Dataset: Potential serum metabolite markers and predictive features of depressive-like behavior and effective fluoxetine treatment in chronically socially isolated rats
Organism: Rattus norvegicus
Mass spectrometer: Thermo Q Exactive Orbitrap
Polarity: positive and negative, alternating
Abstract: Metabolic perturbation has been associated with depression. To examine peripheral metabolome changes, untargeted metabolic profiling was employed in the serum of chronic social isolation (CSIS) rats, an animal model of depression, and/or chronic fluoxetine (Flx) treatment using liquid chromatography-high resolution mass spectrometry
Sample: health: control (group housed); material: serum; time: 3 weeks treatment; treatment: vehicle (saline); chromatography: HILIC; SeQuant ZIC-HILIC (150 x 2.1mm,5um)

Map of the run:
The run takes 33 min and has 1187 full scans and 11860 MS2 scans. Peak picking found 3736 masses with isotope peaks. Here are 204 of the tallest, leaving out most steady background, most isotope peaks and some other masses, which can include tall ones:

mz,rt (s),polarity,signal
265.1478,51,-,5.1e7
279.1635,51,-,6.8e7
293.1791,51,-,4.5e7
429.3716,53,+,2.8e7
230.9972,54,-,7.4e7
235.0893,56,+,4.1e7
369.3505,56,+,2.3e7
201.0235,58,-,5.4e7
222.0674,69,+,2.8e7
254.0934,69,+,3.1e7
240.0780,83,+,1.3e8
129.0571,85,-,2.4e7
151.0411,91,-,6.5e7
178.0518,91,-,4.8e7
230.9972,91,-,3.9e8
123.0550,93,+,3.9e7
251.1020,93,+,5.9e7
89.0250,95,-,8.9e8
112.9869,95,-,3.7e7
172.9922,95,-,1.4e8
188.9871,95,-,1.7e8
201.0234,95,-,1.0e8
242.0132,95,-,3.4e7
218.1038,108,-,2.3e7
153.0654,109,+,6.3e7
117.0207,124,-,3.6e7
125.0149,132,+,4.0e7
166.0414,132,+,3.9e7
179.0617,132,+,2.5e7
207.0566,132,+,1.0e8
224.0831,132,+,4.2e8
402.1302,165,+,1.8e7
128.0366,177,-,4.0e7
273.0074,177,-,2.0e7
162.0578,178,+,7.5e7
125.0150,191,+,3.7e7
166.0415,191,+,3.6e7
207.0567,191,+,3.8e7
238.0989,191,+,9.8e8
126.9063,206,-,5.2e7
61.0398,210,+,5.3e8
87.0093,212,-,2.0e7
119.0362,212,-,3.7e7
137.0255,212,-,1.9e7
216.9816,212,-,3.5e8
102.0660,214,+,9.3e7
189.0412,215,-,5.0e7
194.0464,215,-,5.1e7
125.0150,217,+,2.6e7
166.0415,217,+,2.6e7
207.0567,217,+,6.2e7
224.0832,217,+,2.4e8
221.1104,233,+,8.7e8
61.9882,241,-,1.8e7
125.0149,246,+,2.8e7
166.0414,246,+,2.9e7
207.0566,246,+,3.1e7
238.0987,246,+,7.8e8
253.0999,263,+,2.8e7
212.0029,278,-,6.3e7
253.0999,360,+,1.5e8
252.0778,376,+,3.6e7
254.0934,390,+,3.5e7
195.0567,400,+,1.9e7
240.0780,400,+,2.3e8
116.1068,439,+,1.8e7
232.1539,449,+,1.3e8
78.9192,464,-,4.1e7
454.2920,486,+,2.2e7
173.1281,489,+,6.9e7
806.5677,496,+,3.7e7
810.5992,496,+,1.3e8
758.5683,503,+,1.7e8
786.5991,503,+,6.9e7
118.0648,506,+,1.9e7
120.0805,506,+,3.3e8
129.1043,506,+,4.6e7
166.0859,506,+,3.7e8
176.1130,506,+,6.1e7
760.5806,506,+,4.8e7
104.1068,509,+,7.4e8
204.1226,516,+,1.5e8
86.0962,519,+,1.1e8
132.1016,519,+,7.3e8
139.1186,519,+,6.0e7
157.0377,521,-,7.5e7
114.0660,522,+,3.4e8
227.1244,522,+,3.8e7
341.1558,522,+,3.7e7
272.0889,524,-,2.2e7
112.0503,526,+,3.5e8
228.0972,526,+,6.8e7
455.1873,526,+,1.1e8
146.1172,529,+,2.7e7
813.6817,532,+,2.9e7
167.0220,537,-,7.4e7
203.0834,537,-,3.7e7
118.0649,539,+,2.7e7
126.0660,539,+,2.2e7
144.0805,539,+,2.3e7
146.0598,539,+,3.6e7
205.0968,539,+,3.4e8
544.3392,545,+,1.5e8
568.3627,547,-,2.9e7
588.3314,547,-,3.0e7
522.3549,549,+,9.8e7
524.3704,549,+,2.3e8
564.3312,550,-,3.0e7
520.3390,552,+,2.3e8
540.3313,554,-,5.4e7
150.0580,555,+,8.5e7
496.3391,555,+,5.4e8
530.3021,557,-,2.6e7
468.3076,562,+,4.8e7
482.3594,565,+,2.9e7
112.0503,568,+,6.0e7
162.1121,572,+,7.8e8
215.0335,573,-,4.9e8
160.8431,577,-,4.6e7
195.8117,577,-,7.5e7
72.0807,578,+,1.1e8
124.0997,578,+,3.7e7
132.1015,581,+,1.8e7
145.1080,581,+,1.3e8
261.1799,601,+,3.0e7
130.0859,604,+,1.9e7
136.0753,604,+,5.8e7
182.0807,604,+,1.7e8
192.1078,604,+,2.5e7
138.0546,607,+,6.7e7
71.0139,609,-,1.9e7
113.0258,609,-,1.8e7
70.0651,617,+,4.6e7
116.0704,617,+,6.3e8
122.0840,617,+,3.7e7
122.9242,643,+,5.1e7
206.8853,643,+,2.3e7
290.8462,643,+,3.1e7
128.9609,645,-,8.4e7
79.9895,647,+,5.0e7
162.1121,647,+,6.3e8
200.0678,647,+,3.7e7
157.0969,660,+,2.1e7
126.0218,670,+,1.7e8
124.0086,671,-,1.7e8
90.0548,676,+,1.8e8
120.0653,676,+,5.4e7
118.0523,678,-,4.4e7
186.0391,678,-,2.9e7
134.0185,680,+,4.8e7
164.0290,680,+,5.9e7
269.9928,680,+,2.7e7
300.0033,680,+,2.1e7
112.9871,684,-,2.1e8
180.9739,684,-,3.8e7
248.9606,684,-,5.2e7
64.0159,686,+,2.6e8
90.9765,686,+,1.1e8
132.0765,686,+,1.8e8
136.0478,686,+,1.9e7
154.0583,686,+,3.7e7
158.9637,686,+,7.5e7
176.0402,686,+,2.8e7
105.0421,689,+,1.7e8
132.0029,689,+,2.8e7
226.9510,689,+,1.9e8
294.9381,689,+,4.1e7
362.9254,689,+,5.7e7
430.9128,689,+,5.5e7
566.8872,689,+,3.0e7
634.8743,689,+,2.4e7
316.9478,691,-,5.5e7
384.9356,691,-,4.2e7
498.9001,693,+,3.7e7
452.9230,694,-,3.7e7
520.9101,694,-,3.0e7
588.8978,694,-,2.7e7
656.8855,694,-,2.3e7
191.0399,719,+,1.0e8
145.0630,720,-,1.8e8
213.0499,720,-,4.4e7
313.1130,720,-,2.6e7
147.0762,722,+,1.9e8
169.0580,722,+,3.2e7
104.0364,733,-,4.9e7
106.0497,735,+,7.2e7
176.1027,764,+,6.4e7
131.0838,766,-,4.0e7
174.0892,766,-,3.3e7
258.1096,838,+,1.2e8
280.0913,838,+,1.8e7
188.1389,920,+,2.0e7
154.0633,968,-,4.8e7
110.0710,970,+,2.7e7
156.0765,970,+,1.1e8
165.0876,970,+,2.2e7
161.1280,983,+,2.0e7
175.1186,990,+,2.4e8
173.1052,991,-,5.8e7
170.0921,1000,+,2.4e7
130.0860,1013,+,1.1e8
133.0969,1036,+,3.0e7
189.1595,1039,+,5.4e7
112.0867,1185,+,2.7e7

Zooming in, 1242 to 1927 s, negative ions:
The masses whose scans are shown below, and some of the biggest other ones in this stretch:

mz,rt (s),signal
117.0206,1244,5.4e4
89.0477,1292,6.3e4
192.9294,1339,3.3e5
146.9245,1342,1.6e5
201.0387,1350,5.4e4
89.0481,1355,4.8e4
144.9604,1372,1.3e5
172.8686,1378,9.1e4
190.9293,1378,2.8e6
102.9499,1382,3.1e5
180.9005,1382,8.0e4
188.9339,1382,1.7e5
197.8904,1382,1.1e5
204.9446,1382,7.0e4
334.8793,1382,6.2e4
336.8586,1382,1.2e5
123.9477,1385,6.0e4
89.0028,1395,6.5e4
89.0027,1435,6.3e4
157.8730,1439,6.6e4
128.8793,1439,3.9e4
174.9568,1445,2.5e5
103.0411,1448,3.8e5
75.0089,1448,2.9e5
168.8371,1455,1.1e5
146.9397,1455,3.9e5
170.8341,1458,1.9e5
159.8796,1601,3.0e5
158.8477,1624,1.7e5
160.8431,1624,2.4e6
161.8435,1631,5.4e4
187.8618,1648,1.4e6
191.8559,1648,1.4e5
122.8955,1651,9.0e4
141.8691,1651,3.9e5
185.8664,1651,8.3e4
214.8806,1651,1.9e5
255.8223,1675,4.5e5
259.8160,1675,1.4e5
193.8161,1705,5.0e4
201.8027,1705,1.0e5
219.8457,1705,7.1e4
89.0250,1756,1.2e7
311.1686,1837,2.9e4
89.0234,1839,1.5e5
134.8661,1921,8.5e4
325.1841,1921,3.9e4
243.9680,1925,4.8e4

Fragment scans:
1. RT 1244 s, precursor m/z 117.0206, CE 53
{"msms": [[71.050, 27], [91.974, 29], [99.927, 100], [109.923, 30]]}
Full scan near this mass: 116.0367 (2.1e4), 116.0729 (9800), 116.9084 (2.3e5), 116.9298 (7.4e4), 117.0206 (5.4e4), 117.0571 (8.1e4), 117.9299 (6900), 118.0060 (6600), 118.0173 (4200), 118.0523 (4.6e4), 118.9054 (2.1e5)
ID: Likely inorganic or metal-containing ion. Estimated probability 0.65. The spectrum may be mixed.

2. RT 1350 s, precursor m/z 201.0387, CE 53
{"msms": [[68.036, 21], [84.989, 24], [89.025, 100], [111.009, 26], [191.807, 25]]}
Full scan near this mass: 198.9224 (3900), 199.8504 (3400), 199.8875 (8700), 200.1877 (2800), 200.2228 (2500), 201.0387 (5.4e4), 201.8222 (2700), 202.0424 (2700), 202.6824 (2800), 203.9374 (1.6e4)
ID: Formula: undetermined. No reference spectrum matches.

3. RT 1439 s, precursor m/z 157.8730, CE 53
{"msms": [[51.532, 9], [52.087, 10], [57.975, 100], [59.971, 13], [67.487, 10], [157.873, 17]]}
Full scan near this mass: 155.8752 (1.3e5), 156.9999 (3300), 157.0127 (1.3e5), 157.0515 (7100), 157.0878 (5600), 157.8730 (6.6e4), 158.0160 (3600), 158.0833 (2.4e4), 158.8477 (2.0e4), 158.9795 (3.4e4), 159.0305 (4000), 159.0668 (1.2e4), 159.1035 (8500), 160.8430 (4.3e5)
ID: Likely inorganic or metal-containing ion. A better scan would help confirm this. Estimated probability 0.78.

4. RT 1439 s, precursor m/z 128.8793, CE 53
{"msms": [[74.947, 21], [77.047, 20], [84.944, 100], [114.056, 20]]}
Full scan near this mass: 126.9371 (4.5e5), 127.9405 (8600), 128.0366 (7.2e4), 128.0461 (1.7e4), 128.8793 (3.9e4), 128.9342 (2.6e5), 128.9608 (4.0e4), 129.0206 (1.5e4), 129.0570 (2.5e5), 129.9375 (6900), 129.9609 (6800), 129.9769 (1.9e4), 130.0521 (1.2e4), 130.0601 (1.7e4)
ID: Likely inorganic or metal-containing ion. Estimated probability 0.65. The spectrum may be mixed.

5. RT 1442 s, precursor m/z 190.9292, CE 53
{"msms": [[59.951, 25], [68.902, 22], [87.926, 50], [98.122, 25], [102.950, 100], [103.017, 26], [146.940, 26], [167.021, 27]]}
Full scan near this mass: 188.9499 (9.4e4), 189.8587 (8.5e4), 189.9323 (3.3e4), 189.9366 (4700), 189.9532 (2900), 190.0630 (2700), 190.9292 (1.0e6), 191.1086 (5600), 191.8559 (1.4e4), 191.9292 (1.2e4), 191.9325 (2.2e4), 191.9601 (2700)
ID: Likely inorganic or metal-containing ion. A better scan would help confirm this. Estimated probability 0.78.

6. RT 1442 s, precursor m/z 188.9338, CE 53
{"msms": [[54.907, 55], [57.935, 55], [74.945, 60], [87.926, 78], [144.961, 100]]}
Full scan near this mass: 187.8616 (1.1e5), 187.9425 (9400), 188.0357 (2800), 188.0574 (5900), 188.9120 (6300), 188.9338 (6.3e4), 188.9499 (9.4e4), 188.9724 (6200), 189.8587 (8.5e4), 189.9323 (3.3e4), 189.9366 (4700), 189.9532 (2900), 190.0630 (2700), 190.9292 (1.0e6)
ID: Likely inorganic or metal-containing ion. Estimated probability 0.65. The spectrum may be mixed.

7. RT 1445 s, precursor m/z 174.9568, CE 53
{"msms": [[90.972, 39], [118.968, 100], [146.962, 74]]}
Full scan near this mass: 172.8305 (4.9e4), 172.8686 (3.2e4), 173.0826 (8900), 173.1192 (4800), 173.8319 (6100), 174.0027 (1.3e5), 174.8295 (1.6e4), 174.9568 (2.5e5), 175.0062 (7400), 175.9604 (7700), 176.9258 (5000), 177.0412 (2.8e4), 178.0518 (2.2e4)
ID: Likely calcium adduct ion: CaC3H3O6-. Estimated probability 0.89.

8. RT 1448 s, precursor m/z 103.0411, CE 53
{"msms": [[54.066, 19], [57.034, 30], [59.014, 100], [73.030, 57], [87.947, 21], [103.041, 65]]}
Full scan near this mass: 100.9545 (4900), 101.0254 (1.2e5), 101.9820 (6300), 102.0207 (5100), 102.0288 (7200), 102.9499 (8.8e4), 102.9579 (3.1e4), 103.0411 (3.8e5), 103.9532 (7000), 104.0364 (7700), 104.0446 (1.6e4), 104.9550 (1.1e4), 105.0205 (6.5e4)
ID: Formula: undetermined. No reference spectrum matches.

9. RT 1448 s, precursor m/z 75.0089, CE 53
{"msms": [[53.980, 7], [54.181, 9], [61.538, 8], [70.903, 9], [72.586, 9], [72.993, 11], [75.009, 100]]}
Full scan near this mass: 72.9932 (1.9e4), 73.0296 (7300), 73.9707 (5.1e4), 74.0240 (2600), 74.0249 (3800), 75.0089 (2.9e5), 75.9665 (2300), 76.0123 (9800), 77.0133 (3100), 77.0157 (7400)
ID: Ion formula probably C2H3O3-.

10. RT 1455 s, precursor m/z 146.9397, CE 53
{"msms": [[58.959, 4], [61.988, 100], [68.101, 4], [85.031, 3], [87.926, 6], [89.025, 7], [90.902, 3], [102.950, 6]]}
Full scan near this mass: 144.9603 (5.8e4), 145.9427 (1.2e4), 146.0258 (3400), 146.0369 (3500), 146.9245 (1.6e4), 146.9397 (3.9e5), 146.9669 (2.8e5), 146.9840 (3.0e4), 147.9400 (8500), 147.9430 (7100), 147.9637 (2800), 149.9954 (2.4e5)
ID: Likely inorganic or metal-containing ion. A better scan would help confirm this. Estimated probability 0.78.

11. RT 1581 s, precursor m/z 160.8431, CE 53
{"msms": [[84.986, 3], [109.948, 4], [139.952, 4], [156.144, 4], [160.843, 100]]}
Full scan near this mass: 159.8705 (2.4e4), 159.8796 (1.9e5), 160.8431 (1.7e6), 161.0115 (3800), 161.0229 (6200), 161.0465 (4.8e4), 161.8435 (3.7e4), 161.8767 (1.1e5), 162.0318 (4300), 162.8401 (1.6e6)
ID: Likely inorganic or metal-containing ion. Estimated probability 0.65.

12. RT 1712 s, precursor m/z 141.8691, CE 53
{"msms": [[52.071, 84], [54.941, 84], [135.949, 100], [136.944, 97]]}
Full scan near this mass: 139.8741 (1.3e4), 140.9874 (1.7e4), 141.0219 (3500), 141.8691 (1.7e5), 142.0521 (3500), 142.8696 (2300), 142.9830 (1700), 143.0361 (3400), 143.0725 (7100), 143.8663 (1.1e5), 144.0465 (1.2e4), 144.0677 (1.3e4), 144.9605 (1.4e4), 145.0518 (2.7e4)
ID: Likely inorganic or metal-containing ion. Estimated probability 0.65.

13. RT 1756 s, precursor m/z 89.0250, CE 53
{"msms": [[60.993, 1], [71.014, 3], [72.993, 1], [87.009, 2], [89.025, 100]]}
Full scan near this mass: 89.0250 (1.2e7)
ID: Ion C3H5O3-, likely [M-H]- of C3H6O3; structure open. Estimated probability 0.90.
Peak formulas, by exact mass:
- 60.993 CHO3-
- 71.014 C3H3O2-
- 72.993 C2HO3-
- 89.025 C3H5O3- (precursor)
Chance of each structure for C3H6O3 [M-H]-:
- Lactic acid, CC(O)C(=O)O (0.07)
- Dihydroxyacetone, O=C(CO)CO (0.07)
- Glyceraldehyde, O=CC(O)CO (0.05)
- 3,3-dihydroxypropanal, O=CCC(O)O (0.04)
- prop-2-ene-1,1,2-triol, C=C(O)C(O)O (0.04)
- none of these (0.73)

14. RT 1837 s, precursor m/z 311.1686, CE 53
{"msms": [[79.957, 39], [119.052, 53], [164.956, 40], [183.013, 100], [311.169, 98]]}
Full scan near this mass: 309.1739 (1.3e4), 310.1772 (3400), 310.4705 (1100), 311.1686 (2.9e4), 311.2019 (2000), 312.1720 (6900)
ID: Ion C17H27O3S-, likely [M-H]- of C17H28O3S; structure open. Estimated probability 0.90. Class: Benzene and substituted derivatives.
Peak formulas, by exact mass:
- 183.013 C8H7O3S-
- 311.169 C17H27O3S- (precursor)
Chance of each structure for C17H28O3S [M-H]-:
- 4-undecan-3-ylbenzenesulfonic acid, CCCCCCCCC(CC)c1ccc(S(=O)(=O)O)cc1 (0.35)
- C11-LAS, CCCCCCC(CCCC)c1ccc(S(=O)(=O)O)cc1 (0.08)
- 4-undecan-6-ylbenzenesulfonic acid, CCCCCC(CCCCC)c1ccc(S(=O)(=O)O)cc1 (0.04)
- none of these (0.53)

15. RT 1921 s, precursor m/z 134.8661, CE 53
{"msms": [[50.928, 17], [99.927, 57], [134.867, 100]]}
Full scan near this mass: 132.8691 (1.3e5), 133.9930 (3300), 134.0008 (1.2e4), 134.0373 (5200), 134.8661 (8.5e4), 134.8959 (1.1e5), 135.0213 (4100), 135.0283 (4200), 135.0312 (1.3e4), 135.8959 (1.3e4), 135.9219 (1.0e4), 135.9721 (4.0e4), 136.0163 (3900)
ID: Likely inorganic or metal-containing ion. A better scan would help confirm this. Estimated probability 0.78. The spectrum may be mixed.

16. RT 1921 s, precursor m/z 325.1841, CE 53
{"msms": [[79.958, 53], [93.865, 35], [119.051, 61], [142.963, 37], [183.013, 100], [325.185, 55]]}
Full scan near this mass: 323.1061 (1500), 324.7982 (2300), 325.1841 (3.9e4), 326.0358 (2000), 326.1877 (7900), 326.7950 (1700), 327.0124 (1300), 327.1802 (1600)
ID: Ion formula probably C18H29O3S-. Estimated probability 0.52.
Peak formulas, by exact mass:
- 119.051 C8H7O-
- 183.013 C8H7O3S-
- 325.185 C18H29O3S- (precursor)

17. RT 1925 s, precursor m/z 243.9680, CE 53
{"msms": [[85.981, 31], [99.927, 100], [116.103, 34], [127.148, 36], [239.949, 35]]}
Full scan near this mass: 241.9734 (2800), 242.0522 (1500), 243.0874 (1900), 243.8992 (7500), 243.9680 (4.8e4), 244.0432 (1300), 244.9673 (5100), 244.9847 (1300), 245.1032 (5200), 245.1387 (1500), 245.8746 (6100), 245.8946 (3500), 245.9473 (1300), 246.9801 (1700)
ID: Likely inorganic or metal-containing ion. Estimated probability 0.65.

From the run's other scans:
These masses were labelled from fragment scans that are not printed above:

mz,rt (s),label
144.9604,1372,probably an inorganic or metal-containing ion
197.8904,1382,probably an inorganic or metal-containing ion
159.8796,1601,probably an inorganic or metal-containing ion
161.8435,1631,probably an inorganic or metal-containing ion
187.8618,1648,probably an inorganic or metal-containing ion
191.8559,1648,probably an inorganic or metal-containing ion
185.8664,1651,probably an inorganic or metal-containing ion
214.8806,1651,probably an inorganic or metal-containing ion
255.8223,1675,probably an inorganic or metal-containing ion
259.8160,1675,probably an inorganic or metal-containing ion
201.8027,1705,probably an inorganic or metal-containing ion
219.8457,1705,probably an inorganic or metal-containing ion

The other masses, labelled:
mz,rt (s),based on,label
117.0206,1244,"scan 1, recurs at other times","probably an inorganic or metal-containing ion (perhaps background, or a peak's tail)"
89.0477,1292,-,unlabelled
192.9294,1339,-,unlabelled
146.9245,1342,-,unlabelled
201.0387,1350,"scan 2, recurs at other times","unlabelled (perhaps background, or a peak's tail)"
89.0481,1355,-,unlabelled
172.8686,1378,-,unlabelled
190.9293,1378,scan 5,probably an inorganic or metal-containing ion
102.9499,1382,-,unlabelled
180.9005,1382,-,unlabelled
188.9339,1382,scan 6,probably an inorganic or metal-containing ion
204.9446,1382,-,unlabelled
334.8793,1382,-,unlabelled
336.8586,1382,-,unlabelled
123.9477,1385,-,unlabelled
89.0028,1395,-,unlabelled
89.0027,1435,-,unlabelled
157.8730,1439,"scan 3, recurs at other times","probably an inorganic or metal-containing ion (perhaps background, or a peak's tail)"
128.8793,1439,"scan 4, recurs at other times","probably an inorganic or metal-containing ion (perhaps background, or a peak's tail)"
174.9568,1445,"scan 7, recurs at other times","probably a calcium adduct ion (perhaps background, or a peak's tail)"
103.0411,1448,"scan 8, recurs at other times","unlabelled (perhaps background, or a peak's tail)"
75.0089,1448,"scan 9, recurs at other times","tentatively C2H3O3- (perhaps background, or a peak's tail)"
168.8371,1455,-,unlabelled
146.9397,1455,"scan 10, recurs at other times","probably an inorganic or metal-containing ion (perhaps background, or a peak's tail)"
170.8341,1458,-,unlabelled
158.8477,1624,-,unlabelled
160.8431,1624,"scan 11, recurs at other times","probably an inorganic or metal-containing ion (perhaps background, or a peak's tail)"
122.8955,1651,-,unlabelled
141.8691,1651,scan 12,probably an inorganic or metal-containing ion
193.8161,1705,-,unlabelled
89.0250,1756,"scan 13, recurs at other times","probably C3H6O3 [M-H]- (perhaps background, or a peak's tail)"
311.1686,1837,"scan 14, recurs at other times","probably C17H28O3S [M-H]- (perhaps background, or a peak's tail)"
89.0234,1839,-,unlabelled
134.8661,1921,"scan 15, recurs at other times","probably an inorganic or metal-containing ion (perhaps background, or a peak's tail)"
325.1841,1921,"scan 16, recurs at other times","tentatively C18H29O3S- (perhaps background, or a peak's tail)"
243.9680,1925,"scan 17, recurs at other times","probably an inorganic or metal-containing ion (perhaps background, or a peak's tail)"